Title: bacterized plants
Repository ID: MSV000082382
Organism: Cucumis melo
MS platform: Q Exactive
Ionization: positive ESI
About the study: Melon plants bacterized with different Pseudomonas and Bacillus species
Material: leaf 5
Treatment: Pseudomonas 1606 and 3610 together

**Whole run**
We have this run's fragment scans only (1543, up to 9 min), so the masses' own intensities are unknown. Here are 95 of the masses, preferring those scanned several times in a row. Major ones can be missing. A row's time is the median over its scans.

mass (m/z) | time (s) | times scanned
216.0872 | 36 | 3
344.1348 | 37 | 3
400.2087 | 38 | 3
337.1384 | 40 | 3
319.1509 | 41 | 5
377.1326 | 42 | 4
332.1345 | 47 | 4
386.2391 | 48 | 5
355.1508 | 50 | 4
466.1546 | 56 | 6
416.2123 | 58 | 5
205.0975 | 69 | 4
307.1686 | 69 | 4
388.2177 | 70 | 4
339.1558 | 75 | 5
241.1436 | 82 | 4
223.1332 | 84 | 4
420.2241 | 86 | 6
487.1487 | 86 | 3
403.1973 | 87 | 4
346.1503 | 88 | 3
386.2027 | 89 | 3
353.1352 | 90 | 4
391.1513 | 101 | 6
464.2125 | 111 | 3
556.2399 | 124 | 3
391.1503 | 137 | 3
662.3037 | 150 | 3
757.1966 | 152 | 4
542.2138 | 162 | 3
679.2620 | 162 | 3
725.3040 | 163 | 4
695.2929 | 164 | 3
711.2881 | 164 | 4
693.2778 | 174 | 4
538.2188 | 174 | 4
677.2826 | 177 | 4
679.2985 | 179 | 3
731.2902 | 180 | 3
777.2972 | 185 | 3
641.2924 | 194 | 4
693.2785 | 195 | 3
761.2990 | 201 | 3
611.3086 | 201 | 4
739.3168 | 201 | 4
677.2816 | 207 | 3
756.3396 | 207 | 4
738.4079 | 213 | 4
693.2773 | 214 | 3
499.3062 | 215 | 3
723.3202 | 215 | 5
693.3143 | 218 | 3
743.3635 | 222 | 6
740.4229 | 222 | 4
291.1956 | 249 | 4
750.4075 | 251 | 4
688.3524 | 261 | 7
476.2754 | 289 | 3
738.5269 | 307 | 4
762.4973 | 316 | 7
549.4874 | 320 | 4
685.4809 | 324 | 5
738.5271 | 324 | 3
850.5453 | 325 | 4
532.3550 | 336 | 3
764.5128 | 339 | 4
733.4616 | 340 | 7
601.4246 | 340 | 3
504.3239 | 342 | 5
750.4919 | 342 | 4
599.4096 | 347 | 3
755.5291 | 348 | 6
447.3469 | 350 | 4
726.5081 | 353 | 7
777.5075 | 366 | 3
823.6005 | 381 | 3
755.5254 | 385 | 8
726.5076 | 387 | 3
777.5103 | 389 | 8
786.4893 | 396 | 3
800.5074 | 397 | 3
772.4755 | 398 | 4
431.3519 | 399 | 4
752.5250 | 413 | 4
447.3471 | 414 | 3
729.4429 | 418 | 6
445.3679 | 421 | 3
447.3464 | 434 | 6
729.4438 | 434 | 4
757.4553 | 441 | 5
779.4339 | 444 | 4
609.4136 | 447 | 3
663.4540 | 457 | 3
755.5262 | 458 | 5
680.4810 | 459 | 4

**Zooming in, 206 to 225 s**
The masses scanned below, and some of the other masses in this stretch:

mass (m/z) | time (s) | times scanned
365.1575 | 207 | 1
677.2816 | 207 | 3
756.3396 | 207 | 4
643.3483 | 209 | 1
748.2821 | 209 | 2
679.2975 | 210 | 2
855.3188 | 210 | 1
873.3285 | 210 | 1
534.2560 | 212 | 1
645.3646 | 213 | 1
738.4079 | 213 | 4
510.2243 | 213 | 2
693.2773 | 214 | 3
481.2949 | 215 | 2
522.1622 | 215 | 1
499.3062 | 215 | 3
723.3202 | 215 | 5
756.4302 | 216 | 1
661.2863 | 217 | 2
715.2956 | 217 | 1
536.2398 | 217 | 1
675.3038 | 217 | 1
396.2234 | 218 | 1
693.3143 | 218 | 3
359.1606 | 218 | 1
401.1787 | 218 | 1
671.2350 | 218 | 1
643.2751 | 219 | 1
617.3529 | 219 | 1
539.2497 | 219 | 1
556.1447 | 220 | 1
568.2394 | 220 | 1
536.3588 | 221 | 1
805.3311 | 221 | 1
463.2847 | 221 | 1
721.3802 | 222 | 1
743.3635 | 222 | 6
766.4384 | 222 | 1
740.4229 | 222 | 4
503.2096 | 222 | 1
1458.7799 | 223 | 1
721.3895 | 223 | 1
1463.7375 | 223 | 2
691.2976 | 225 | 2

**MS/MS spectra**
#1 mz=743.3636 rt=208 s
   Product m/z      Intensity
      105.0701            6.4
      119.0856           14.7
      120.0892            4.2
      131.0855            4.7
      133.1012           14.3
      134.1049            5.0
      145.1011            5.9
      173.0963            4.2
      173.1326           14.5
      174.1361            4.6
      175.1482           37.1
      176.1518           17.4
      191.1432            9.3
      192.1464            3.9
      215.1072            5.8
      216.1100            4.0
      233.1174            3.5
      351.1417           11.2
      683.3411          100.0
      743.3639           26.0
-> [M+Na]+ of C38H56O13; a weak lead is Cucurbitacin B 2-O-beta-D-glucoside, CC(=O)OC(C)(C)C=CC(=O)C(C)(O)C1C(O)CC2(C)C3CC=C4C(CC(OC5OC(CO)C(O)C(O)C5O)C(=O)C4(C)C)C3(C)C(=O)CC12C or something close to it. A better scan would help confirm this. Confidence 0.58.
Peaks:
  105.0701 = C8H9+
  119.0856 = C9H11+
  131.0855 = C10H11+
  133.1012 = C10H13+
  145.1011 = C11H13+
  173.0963 = C12H13O+
  173.1326 = C13H17+
  175.1482 = C13H19+
  191.1432 = C13H19O+
  215.1072 = C14H15O2+
  351.1417 = C16H24NaO7+
  683.3411 = C36H52NaO11+
  743.3639 = precursor

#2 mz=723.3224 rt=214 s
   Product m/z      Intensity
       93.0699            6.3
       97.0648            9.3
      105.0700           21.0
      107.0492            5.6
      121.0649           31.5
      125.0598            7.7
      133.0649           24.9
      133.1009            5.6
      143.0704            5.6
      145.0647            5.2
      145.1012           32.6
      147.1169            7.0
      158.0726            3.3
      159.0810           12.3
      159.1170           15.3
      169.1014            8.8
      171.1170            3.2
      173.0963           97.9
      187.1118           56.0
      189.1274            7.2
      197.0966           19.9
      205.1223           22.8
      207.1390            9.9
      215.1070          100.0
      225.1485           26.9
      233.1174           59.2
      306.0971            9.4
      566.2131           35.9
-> By mass alone: 169.1014 C13H13+, 159.1170 C12H15+, 147.1169 C11H15+, 145.1012 C11H13+, 143.0704 C7H11O3+, 133.1009 C10H13+, 125.0598 C7H9O2+, 121.0649 C8H9O+, 107.0492 C7H7O+, 105.0700 C8H9+, 97.0648 C6H9O+, 93.0699 C7H9+.

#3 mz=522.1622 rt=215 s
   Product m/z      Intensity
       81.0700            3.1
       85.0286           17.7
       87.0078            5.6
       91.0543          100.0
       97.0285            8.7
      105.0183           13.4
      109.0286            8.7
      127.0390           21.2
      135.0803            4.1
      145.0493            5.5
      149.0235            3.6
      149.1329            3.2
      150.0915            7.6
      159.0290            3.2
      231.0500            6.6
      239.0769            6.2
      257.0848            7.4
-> Ranked ion formulas (unconfirmed): C24H28NO12+, score 0.63. Top candidate: [M+NH4]+ of C24H24O12. If C24H28NO12+: assigned product ions: 239.0769 C8H15O8+, 231.0500 C9H11O7+, 150.0915 C9H12NO+, 145.0493 C6H9O4+, 135.0803 C9H11O+, 127.0390 C6H7O3+, 109.0286 C6H5O2+, 105.0183 C3H5O4+, 97.0285 C5H5O2+, 91.0543 C7H7+, 87.0078 C3H3O3+, 85.0286 C4H5O2+.

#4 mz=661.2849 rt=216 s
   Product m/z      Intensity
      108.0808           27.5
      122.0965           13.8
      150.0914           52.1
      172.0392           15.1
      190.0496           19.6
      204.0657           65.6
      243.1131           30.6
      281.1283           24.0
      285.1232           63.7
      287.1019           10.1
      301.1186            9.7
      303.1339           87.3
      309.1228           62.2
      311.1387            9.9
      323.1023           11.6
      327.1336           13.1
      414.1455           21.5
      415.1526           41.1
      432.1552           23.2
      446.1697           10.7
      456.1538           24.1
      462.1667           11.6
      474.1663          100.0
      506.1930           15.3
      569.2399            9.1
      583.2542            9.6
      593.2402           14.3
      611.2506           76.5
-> Ion C35H41N4O9+, likely [M+H]+ of C35H40N4O9; structure open. Confidence 0.99.
Chance of each structure for C35H40N4O9 [M+H]+:
  0.20 CCc1c(Cc2[nH]c3c(c2C)C(=O)C(C(=O)OC)C3c2[nH]c(C=C3NC(=O)C(C(O)CO)=C3C)c(C)c2CCC(=O)O)[nH]c(C=O)c1C (in silico)
  0.80 other
Peaks:
  108.0808 = C7H10N+
  122.0965 = C8H12N+
  150.0914 = C9H12NO+
  172.0392 = C10H6NO2+
  190.0496 = C10H8NO3+
  204.0657 = C11H10NO3+
  243.1131 = C14H15N2O2+
  281.1283 = C17H17N2O2+
  285.1232 = C16H17N2O3+
  287.1019 = C15H15N2O4+
  301.1186 = C16H17N2O4+
  303.1339 = C16H19N2O4+
  309.1228 = C18H17N2O3+
  311.1387 = C18H19N2O3+
  323.1023 = C18H15N2O4+
  327.1336 = C18H19N2O4+
  414.1455 = C24H20N3O4+
  415.1526 = C24H21N3O4+•
  432.1552 = C24H22N3O5+
  446.1697 = C25H24N3O5+
  456.1538 = C23H24N2O8+•
  462.1667 = C25H24N3O6+
  474.1663 = C26H24N3O6+
  506.1930 = C27H28N3O7+
  569.2399 = C32H33N4O6+
  583.2542 = C33H35N4O6+
  593.2402 = C34H33N4O6+
  611.2506 = C34H35N4O7+

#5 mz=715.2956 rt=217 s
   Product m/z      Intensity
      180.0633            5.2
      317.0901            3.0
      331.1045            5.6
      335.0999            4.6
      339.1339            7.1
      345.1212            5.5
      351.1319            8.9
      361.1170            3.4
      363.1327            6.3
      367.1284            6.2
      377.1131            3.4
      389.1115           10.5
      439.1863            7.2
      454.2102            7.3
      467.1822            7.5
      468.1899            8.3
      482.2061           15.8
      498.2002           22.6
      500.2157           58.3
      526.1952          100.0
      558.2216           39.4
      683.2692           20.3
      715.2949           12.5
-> Ion C36H44N4NaO10+, likely [M+Na]+ of C36H44N4O10; structure open. Confidence 0.83.
Peaks:
  180.0633 = C7H11NNaO3+
  339.1339 = C19H19N2O4+
  345.1212 = C19H18N2NaO3+
  351.1319 = C18H20N2NaO4+
  363.1327 = C19H20N2NaO4+
  367.1284 = C20H19N2O5+
  389.1115 = C20H18N2NaO5+
  439.1863 = C24H27N2O6+
  454.2102 = C26H29N3NaO3+
  468.1899 = C26H27N3NaO4+
  498.2002 = C27H29N3NaO5+
  500.2157 = C27H31N3NaO5+
  526.1952 = C28H29N3NaO6+
  558.2216 = C29H33N3NaO7+
  683.2692 = C35H40N4NaO9+
  715.2949 = precursor

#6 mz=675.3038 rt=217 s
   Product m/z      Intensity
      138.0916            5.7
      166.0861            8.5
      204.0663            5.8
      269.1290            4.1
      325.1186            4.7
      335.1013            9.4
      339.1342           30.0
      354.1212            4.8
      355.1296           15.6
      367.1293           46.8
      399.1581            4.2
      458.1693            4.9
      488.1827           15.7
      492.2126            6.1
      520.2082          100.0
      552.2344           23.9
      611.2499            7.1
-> Ion C36H43N4O9+, likely [M+H]+ of C36H42N4O9; structure open. Confidence 0.84.
Peaks:
  138.0916 = C8H12NO+
  166.0861 = C9H12NO2+
  204.0663 = C11H10NO3+
  269.1290 = C16H17N2O2+
  325.1186 = C18H17N2O4+
  339.1342 = C19H19N2O4+
  355.1296 = C19H19N2O5+
  367.1293 = C20H19N2O5+
  488.1827 = C27H26N3O6+
  492.2126 = C27H30N3O6+
  520.2082 = C28H30N3O7+
  552.2344 = C29H34N3O8+
  611.2499 = C34H35N4O7+

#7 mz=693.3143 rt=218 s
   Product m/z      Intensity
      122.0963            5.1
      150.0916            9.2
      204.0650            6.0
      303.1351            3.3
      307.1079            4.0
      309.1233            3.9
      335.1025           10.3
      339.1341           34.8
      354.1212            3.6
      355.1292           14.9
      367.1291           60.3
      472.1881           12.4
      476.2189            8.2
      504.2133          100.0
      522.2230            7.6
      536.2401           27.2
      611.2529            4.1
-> Appears at about the same time as scan 5, and together they fit one molecule, C36H44N4O10, as [M+Na]+ there and [M+H]+ here. The ion is then C36H45N4O10+.
Chance of each structure for C36H44N4O10 [M+H]+:
  0.07 COC(=O)CCc1c(C2c3[nH]c(Cc4[nH]c(C=O)c(C)c4CCO)c(C)c3C(=O)C2C(=O)OC)[nH]c(CC2NC(=O)C(C(O)CO)=C2C)c1C (in silico)
  0.03 COC(=O)C1C(=O)c2c([nH]c(Cc3[nH]c(C=O)c(C)c3CCCO)c2C)C1c1[nH]c(CC2NC(=O)C(C(O)CO)=C2C)c(C)c1CCC(=O)O (in silico)
  0.90 other
Peaks:
  122.0963 = C8H12N+
  150.0916 = C9H12NO+
  204.0650 = C11H10NO3+
  335.1025 = C19H15N2O4+
  339.1341 = C19H19N2O4+
  355.1292 = C19H19N2O5+
  367.1291 = C20H19N2O5+
  472.1881 = C27H26N3O5+
  476.2189 = C27H30N3O5+
  504.2133 = C28H30N3O6+
  522.2230 = C28H32N3O7+
  536.2401 = C29H34N3O7+

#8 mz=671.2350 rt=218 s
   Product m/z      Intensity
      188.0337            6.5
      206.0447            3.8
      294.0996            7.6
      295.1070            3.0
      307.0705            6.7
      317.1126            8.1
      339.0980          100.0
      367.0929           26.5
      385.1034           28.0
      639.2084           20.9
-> Best ion formula, uncertain: C35H35N4O10+. Confidence 0.70.
Peaks:
  188.0337 = C10H6NO3+
  307.0705 = C17H11N2O4+
  317.1126 = C16H17N2O5+
  339.0980 = C18H15N2O5+
  367.0929 = C19H15N2O6+
  385.1034 = C19H17N2O7+
  639.2084 = C34H31N4O9+

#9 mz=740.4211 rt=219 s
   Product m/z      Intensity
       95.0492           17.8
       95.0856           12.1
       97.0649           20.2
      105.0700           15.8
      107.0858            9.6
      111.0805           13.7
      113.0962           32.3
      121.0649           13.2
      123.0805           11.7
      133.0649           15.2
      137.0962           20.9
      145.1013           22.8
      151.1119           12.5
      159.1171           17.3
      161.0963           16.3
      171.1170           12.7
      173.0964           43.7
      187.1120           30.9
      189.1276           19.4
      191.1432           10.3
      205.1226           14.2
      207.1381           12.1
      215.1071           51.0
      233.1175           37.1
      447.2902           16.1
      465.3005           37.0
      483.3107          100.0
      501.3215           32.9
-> [M+NH4]+ of C38H58O13; probably Arvenin II, CC(=O)OC(C)(C)CCC(=O)C(C)(O)C1C(O)CC2(C)C3CC=C4C(CC(OC5OC(CO)C(O)C(O)C5O)C(=O)C4(C)C)C3(C)C(=O)CC12C or a near isomer. Confidence 0.86.
Peaks:
  95.0492 = C6H7O+
  95.0856 = C7H11+
  97.0649 = C6H9O+
  105.0700 = C8H9+
  107.0858 = C8H11+
  111.0805 = C7H11O+
  113.0962 = C7H13O+
  121.0649 = C8H9O+
  123.0805 = C8H11O+
  133.0649 = C9H9O+
  137.0962 = C9H13O+
  145.1013 = C11H13+
  151.1119 = C10H15O+
  159.1171 = C12H15+
  161.0963 = C11H13O+
  171.1170 = C13H15+
  173.0964 = C12H13O+
  187.1120 = C13H15O+
  189.1276 = C13H17O+
  191.1432 = C13H19O+
  205.1226 = C13H17O2+
  207.1381 = C13H19O2+
  215.1071 = C14H15O2+
  233.1175 = C14H17O3+
  483.3107 = C30H43O5+
  501.3215 = C30H45O6+

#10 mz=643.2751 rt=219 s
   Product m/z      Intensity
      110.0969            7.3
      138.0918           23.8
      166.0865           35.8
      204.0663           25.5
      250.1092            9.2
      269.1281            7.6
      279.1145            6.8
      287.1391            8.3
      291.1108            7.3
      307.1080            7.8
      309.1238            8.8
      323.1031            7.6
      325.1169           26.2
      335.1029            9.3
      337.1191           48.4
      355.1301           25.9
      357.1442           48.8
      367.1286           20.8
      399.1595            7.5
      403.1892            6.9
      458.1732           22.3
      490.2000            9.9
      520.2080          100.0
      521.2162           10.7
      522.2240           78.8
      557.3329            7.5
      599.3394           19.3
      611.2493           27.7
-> Ion C35H39N4O8+, likely [M+H]+ of C35H38N4O8; structure open. A better scan would help confirm this. Confidence 0.77.
Chance of each structure for C35H38N4O8 [M+H]+:
  0.15 Ep-PxB-6, C=CC1=C(C)C(=Cc2[nH]c(C3c4[nH]c(Cc5[nH]c(C=O)c(C)c5CCO)c(C)c4C(=O)C3C(=O)OC)c(CCC(=O)O)c2C)NC1=O
  0.85 other
Peaks:
  110.0969 = C7H12N+
  138.0918 = C8H12NO+
  166.0865 = C9H12NO2+
  204.0663 = C11H10NO3+
  269.1281 = C16H17N2O2+
  287.1391 = C16H19N2O3+
  307.1080 = C18H15N2O3+
  309.1238 = C18H17N2O3+
  323.1031 = C18H15N2O4+
  325.1169 = C15H19NO7+•
  335.1029 = C19H15N2O4+
  337.1191 = C19H17N2O4+
  355.1301 = C19H19N2O5+
  357.1442 = C19H21N2O5+
  367.1286 = C20H19N2O5+
  399.1595 = C26H23O4+
  458.1732 = C28H26O6+•
  520.2080 = C28H30N3O7+
  522.2240 = C28H32N3O7+
  611.2493 = C34H35N4O7+

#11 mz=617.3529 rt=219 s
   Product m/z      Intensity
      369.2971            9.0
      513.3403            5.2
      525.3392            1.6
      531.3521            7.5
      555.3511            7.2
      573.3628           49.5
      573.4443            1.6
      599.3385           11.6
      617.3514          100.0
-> Ion C29H54NaO12+, likely [M+Na]+ of C29H54O12; structure open. Confidence 0.76.
Peaks:
  369.2971 = C20H42NaO4+
  513.3403 = C26H50NaO8+
  555.3511 = C28H52NaO9+
  573.3628 = C28H54NaO10+
  599.3385 = C29H52NaO11+
  617.3514 = precursor

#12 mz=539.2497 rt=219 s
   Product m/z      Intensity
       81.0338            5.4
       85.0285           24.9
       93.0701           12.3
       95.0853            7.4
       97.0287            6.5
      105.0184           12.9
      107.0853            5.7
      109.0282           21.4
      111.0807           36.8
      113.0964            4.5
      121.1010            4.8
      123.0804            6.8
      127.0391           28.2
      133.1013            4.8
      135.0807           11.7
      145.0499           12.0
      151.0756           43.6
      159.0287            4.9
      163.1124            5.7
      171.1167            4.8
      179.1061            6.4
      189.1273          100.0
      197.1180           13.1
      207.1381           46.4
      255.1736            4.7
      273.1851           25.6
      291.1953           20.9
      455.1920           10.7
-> Ranked ion formulas (unconfirmed): C27H39O11+, score 0.89. Top candidate: [M+H]+ of C27H38O11. If C27H39O11+: fragments: 455.1920 C22H31O10+, 291.1953 C18H27O3+, 273.1851 C18H25O2+, 255.1736 C18H23O+, 207.1381 C13H19O2+, 197.1180 C11H17O3+, 189.1273 C13H17O+, 179.1061 C11H15O2+, 171.1167 C13H15+, 163.1124 C11H15O+, 159.0287 C6H7O5+, 151.0756 C9H11O2+, 145.0499 C6H9O4+, 135.0807 C9H11O+, 133.1013 C10H13+, 127.0391 C6H7O3+, 123.0804 C8H11O+, 121.1010 C9H13+, 113.0964 C7H13O+, 111.0807 C7H11O+, 109.0282 C6H5O2+, 107.0853 C8H11+, 105.0184 C3H5O4+, 97.0287 C5H5O2+, 95.0853 C7H11+, 93.0701 C7H9+, 85.0285 C4H5O2+, 81.0338 C5H5O+.

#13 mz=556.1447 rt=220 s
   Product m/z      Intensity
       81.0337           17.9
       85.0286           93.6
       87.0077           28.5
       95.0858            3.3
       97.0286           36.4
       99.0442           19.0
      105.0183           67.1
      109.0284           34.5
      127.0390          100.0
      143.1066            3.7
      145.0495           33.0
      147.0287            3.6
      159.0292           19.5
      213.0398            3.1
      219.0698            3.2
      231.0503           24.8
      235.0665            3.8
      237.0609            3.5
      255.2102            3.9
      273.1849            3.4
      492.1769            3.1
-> Ranked ion formulas (unconfirmed): C27H26NO12+, score 0.64. Top candidate: [M+NH4]+ of C27H22O12. If C27H26NO12+: fragment formulas: 231.0503 C9H11O7+, 159.0292 C6H7O5+, 145.0495 C6H9O4+, 127.0390 C6H7O3+, 109.0284 C6H5O2+, 105.0183 C3H5O4+, 99.0442 C5H7O2+, 97.0286 C5H5O2+, 87.0077 C3H3O3+, 85.0286 C4H5O2+, 81.0337 C5H5O+.

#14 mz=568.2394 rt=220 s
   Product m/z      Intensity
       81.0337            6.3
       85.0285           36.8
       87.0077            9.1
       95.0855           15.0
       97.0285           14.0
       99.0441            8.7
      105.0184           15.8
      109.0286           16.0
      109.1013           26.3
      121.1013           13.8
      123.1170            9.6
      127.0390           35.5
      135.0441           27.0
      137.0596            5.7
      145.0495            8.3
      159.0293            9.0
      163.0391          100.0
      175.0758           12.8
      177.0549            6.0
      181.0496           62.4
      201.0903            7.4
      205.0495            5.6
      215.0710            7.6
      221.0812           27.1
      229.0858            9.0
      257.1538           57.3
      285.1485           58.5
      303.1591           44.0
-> Ion C27H38NO12+, likely [M+NH4]+ of C27H34O12; structure open. Confidence 0.98.
Peaks:
  81.0337 = C5H5O+
  85.0285 = C4H5O2+
  87.0077 = C3H3O3+
  95.0855 = C7H11+
  97.0285 = C5H5O2+
  99.0441 = C5H7O2+
  105.0184 = C3H5O4+
  109.0286 = C6H5O2+
  109.1013 = C8H13+
  121.1013 = C9H13+
  123.1170 = C9H15+
  127.0390 = C6H7O3+
  135.0441 = C8H7O2+
  137.0596 = C8H9O2+
  145.0495 = C6H9O4+
  159.0293 = C6H7O5+
  163.0391 = C9H7O3+
  175.0758 = C11H11O2+
  177.0549 = C10H9O3+
  181.0496 = C9H9O4+
  201.0903 = C13H13O2+
  205.0495 = C11H9O4+
  215.0710 = C13H11O3+
  221.0812 = C12H13O4+
  229.0858 = C14H13O3+
  257.1538 = C17H21O2+
  285.1485 = C18H21O3+
  303.1591 = C18H23O4+

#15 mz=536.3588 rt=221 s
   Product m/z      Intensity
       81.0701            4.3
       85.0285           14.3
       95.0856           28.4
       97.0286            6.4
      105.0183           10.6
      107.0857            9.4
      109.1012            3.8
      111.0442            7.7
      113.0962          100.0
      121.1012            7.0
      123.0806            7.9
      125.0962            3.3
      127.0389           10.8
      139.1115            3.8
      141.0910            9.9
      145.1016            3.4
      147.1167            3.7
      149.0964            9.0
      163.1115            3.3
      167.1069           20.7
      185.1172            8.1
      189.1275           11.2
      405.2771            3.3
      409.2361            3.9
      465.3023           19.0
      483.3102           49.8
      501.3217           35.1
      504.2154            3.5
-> Tentatively Cucurbitacin R, CC(C)(O)CCC(=O)C(C)(O)C1C(O)CC2(C)C3CC=C4C(CC(O)C(=O)C4(C)C)C3(C)C(=O)CC12C (C30H46O7, [M+NH4]+). Confidence 0.54. Class: Steroids and steroid derivatives.
Chance of each structure for C30H46O7 [M+NH4]+:
  0.54 Cucurbitacin R, CC(C)(O)CCC(=O)C(C)(O)C1C(O)CC2(C)C3CC=C4C(CC(O)C(=O)C4(C)C)C3(C)C(=O)CC12C
  0.46 other
Peaks:
  81.0701 = C6H9+
  85.0285 = C4H5O2+
  95.0856 = C7H11+
  97.0286 = C5H5O2+
  105.0183 = C3H5O4+
  107.0857 = C8H11+
  111.0442 = C6H7O2+
  113.0962 = C7H13O+
  121.1012 = C9H13+
  123.0806 = C8H11O+
  127.0389 = C6H7O3+
  141.0910 = C8H13O2+
  149.0964 = C10H13O+
  167.1069 = C10H15O2+
  185.1172 = C10H17O3+
  189.1275 = C13H17O+
  483.3102 = C30H43O5+
  501.3217 = C30H45O6+

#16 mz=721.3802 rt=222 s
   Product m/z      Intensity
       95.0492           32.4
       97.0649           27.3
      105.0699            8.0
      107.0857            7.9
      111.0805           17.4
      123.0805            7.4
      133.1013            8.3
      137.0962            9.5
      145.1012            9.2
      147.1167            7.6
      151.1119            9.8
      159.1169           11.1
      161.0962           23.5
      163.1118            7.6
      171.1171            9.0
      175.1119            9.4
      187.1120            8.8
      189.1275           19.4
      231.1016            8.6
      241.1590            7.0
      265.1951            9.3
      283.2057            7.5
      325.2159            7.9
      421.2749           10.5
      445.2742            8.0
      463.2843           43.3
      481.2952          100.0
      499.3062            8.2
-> This mass peaks at the same time as that of scan 1, and together they fit one molecule, C38H56O13, as [M+Na]+ there and [M+H]+ here. C38H56O13, seen as [M+H]+. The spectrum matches Cucurbitacin B 2-O-beta-D-glucoside, CC(=O)OC(C)(C)C=CC(=O)C(C)(O)C1C(O)CC2(C)C3CC=C4C(CC(OC5OC(CO)C(O)C(O)C5O)C(=O)C4(C)C)C3(C)C(=O)CC12C (MSI level 2). A positional isomer or stereoisomer could give the same spectrum.
Peaks:
  95.0492 = C6H7O+
  97.0649 = C6H9O+
  105.0699 = C8H9+
  107.0857 = C8H11+
  111.0805 = C7H11O+
  123.0805 = C8H11O+
  133.1013 = C10H13+
  137.0962 = C9H13O+
  145.1012 = C11H13+
  147.1167 = C11H15+
  151.1119 = C10H15O+
  159.1169 = C12H15+
  161.0962 = C11H13O+
  163.1118 = C11H15O+
  171.1171 = C13H15+
  175.1119 = C12H15O+
  187.1120 = C13H15O+
  189.1275 = C13H17O+
  231.1016 = C14H15O3+
  265.1951 = C20H25+
  283.2057 = C20H27O+
  325.2159 = C22H29O2+
  421.2749 = C28H37O3+
  463.2843 = C30H39O4+
  481.2952 = C30H41O5+
  499.3062 = C30H43O6+

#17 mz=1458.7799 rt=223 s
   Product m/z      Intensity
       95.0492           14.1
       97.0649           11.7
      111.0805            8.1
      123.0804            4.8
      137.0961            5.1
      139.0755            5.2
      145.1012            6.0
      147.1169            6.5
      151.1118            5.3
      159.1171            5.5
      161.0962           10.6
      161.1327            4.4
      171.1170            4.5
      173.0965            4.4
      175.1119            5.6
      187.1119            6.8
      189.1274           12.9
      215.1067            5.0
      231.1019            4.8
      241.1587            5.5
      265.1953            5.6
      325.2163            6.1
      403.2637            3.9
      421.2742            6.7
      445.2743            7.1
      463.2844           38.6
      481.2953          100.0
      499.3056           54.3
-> Comes out with scan 16, and the two masses fit one molecule, C38H56O13, as [M+H]+ there and [2M+NH4]+ here. [2M+NH4]+ of C38H56O13; a weak lead is Cucurbitacin B 2-O-beta-D-glucoside, CC(=O)OC(C)(C)C=CC(=O)C(C)(O)C1C(O)CC2(C)C3CC=C4C(CC(OC5OC(CO)C(O)C(O)C5O)C(=O)C4(C)C)C3(C)C(=O)CC12C or something close to it. This ion alone may not settle the call. Confidence 0.69.
Peaks:
  95.0492 = C6H7O+
  97.0649 = C6H9O+
  111.0805 = C7H11O+
  123.0804 = C8H11O+
  137.0961 = C9H13O+
  139.0755 = C8H11O2+
  145.1012 = C11H13+
  147.1169 = C11H15+
  151.1118 = C10H15O+
  159.1171 = C12H15+
  161.0962 = C11H13O+
  161.1327 = C12H17+
  171.1170 = C13H15+
  173.0965 = C12H13O+
  175.1119 = C12H15O+
  187.1119 = C13H15O+
  189.1274 = C13H17O+
  215.1067 = C14H15O2+
  231.1019 = C14H15O3+
  241.1587 = C17H21O+
  265.1953 = C20H25+
  325.2163 = C22H29O2+
  421.2742 = C28H37O3+
  445.2743 = C30H37O3+
  463.2844 = C30H39O4+
  481.2953 = C30H41O5+
  499.3056 = C30H43O6+

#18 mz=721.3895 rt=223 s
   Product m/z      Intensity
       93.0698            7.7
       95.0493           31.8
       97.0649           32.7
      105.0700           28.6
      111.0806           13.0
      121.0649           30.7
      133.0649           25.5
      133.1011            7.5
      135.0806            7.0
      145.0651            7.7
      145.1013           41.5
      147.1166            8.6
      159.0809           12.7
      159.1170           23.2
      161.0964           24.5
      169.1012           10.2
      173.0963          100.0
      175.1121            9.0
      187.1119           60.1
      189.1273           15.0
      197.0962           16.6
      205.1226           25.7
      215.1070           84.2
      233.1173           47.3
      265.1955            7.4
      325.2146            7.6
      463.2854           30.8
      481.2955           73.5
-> By mass alone: 169.1012 C13H13+, 159.1170 C12H15+, 147.1166 C11H15+, 145.1013 C11H13+, 135.0806 C9H11O+, 133.1011 C10H13+, 121.0649 C8H9O+, 111.0806 C7H11O+, 105.0700 C8H9+, 97.0649 C6H9O+, 95.0493 C6H7O+, 93.0698 C7H9+. Ranked ion formulas (unconfirmed): C49H53O5+, score 0.18.

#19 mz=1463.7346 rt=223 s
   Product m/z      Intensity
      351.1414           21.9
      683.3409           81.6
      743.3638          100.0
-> Appears at about the same time as scan 16, and together they fit one molecule, C38H56O13, as [M+H]+ there and [2M+Na]+ here. The ion is then C76H112NaO26+.

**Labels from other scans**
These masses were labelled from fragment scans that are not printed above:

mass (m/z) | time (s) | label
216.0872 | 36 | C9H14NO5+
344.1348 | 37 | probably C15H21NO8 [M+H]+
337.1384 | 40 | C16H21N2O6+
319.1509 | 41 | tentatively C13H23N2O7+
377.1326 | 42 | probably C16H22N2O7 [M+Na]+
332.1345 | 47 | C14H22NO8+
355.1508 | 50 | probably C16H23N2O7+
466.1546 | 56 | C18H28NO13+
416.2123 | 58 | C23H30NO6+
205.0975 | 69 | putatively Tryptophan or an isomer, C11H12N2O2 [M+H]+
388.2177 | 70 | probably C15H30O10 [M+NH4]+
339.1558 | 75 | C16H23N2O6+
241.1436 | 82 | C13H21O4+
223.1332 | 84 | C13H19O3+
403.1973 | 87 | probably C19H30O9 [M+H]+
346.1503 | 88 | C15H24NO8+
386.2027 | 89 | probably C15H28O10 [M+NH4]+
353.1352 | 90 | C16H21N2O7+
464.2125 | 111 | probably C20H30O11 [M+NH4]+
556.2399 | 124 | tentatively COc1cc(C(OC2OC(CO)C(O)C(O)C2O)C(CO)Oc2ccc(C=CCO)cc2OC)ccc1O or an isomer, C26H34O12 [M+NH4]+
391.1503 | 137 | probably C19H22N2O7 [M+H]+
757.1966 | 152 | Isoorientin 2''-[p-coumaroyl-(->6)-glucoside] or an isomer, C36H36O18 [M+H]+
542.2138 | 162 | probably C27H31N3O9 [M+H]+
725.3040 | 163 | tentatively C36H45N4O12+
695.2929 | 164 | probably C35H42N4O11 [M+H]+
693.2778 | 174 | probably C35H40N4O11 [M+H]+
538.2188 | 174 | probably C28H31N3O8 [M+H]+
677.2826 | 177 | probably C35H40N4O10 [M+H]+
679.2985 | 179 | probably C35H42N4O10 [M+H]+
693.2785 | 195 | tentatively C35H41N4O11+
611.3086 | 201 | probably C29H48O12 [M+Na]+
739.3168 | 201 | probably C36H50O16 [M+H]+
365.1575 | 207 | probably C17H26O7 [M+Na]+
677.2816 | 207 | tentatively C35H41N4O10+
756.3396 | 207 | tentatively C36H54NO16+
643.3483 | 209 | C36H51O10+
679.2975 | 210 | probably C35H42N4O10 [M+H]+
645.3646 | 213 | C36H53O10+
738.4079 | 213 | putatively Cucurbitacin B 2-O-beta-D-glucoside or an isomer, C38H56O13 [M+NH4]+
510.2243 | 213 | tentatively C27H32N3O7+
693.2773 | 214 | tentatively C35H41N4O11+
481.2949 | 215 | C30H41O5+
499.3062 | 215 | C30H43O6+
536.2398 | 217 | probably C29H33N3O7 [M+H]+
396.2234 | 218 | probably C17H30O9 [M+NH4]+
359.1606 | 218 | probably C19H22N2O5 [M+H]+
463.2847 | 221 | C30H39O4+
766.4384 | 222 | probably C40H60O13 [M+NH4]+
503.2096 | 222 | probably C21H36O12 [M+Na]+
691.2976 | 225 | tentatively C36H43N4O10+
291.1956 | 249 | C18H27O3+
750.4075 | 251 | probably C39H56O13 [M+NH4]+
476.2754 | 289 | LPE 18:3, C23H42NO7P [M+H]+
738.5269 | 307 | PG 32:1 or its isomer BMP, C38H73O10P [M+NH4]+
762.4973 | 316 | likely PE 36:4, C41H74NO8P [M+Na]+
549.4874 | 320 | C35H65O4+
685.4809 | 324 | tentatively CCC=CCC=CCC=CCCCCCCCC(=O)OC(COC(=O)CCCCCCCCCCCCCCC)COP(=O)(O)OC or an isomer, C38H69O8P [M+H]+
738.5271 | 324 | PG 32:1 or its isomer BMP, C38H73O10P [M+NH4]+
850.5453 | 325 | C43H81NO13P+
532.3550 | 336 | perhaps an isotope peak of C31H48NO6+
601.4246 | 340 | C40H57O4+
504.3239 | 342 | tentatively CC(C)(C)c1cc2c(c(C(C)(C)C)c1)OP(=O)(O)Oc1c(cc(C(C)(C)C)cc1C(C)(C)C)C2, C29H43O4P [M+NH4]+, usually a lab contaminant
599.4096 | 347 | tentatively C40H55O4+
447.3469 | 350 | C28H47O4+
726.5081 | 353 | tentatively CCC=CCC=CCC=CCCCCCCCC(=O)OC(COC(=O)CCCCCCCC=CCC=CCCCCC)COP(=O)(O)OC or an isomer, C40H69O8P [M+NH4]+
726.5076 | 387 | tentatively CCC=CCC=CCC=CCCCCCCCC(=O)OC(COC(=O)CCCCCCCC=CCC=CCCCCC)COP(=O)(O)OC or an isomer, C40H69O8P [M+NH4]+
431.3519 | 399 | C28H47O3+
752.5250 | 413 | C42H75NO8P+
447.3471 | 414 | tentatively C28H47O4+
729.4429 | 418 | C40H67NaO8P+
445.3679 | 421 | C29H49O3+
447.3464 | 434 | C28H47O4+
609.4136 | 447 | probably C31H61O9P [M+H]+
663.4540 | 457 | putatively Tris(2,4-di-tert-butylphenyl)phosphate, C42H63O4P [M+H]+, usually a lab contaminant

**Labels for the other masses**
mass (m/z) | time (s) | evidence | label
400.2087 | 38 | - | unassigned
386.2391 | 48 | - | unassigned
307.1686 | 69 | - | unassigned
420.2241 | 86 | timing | probably [M+NH4]+ of the molecule that gives 403.1973 (C19H30O9)
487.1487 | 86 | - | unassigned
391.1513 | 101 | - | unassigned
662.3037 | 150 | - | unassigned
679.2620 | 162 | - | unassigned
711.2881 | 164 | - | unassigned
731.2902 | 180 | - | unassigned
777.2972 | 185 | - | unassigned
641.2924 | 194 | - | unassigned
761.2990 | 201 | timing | probably [M+Na]+ of the molecule that gives 739.3168 (C36H50O16)
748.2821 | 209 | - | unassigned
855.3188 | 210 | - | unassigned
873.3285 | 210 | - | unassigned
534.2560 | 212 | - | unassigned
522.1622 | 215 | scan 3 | unassigned
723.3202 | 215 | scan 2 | unassigned
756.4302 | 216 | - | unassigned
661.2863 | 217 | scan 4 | probably C35H40N4O9 [M+H]+
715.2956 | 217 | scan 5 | probably C36H44N4O10 [M+Na]+
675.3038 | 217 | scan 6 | probably C36H42N4O9 [M+H]+
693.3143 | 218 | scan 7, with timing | probably [M+H]+ of the molecule that gives 715.2956 (C36H44N4O10)
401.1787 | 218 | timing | probably [M+Na]+ of the molecule that gives 396.2234 (C17H30O9)
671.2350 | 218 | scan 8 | tentatively C35H35N4O10+
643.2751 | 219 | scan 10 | probably C35H38N4O8 [M+H]+
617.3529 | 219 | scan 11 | probably C29H54O12 [M+Na]+
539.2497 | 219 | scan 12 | unassigned
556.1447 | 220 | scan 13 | unassigned
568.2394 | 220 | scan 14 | probably C27H34O12 [M+NH4]+
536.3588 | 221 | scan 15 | tentatively Cucurbitacin R, C30H46O7 [M+NH4]+
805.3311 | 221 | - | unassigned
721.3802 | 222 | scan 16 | putatively Cucurbitacin B 2-O-beta-D-glucoside or an isomer, C38H56O13 [M+H]+
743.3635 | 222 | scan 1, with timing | probably [M+Na]+ of the molecule that gives 721.3802 (putatively Cucurbitacin B 2-O-beta-D-glucoside or an isomer)
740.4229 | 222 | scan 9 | likely Arvenin II or an isomer, C38H58O13 [M+NH4]+
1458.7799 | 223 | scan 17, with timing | probably [2M+NH4]+ of the molecule that gives 721.3802 (putatively Cucurbitacin B 2-O-beta-D-glucoside or an isomer)
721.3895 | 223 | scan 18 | unassigned
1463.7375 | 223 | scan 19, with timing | probably [2M+Na]+ of the molecule that gives 721.3802 (putatively Cucurbitacin B 2-O-beta-D-glucoside or an isomer)
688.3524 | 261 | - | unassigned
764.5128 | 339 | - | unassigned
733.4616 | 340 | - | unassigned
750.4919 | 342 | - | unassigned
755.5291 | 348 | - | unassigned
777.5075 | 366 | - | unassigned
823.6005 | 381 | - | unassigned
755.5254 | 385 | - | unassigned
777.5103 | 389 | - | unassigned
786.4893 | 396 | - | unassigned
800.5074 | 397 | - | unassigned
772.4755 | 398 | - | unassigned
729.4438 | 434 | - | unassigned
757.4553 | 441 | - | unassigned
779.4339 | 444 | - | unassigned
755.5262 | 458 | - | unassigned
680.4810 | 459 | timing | probably [M+NH4]+ of the molecule that gives 663.4540 (putatively Tris(2,4-di-tert-butylphenyl)phosphate), usually a lab contaminant

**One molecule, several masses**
- At 87 s, 2 masses probably come from one molecule, C19H30O9: 403.1973 [M+H]+ and 420.2241 [M+NH4]+.
- At 201 s, 2 masses probably come from one molecule, C36H50O16: 739.3168 [M+H]+ and 761.2990 [M+Na]+.
- At 217 s, 2 masses probably come from one molecule, C36H44N4O10: 715.2956 [M+Na]+ and 693.3143 [M+H]+.
- At 218 s, 2 masses probably come from one molecule, C17H30O9: 396.2234 [M+NH4]+ and 401.1787 [M+Na]+.
- At 222 s, 4 masses probably come from one molecule, putatively Cucurbitacin B 2-O-beta-D-glucoside or an isomer (C38H56O13): 721.3802 [M+H]+, 743.3635 [M+Na]+, 1463.7375 [2M+Na]+ and 1458.7799 [2M+NH4]+.
- At 457 s, 2 masses probably come from one molecule, putatively Tris(2,4-di-tert-butylphenyl)phosphate (C42H63O4P), usually a lab contaminant: 663.4540 [M+H]+ and 680.4810 [M+NH4]+.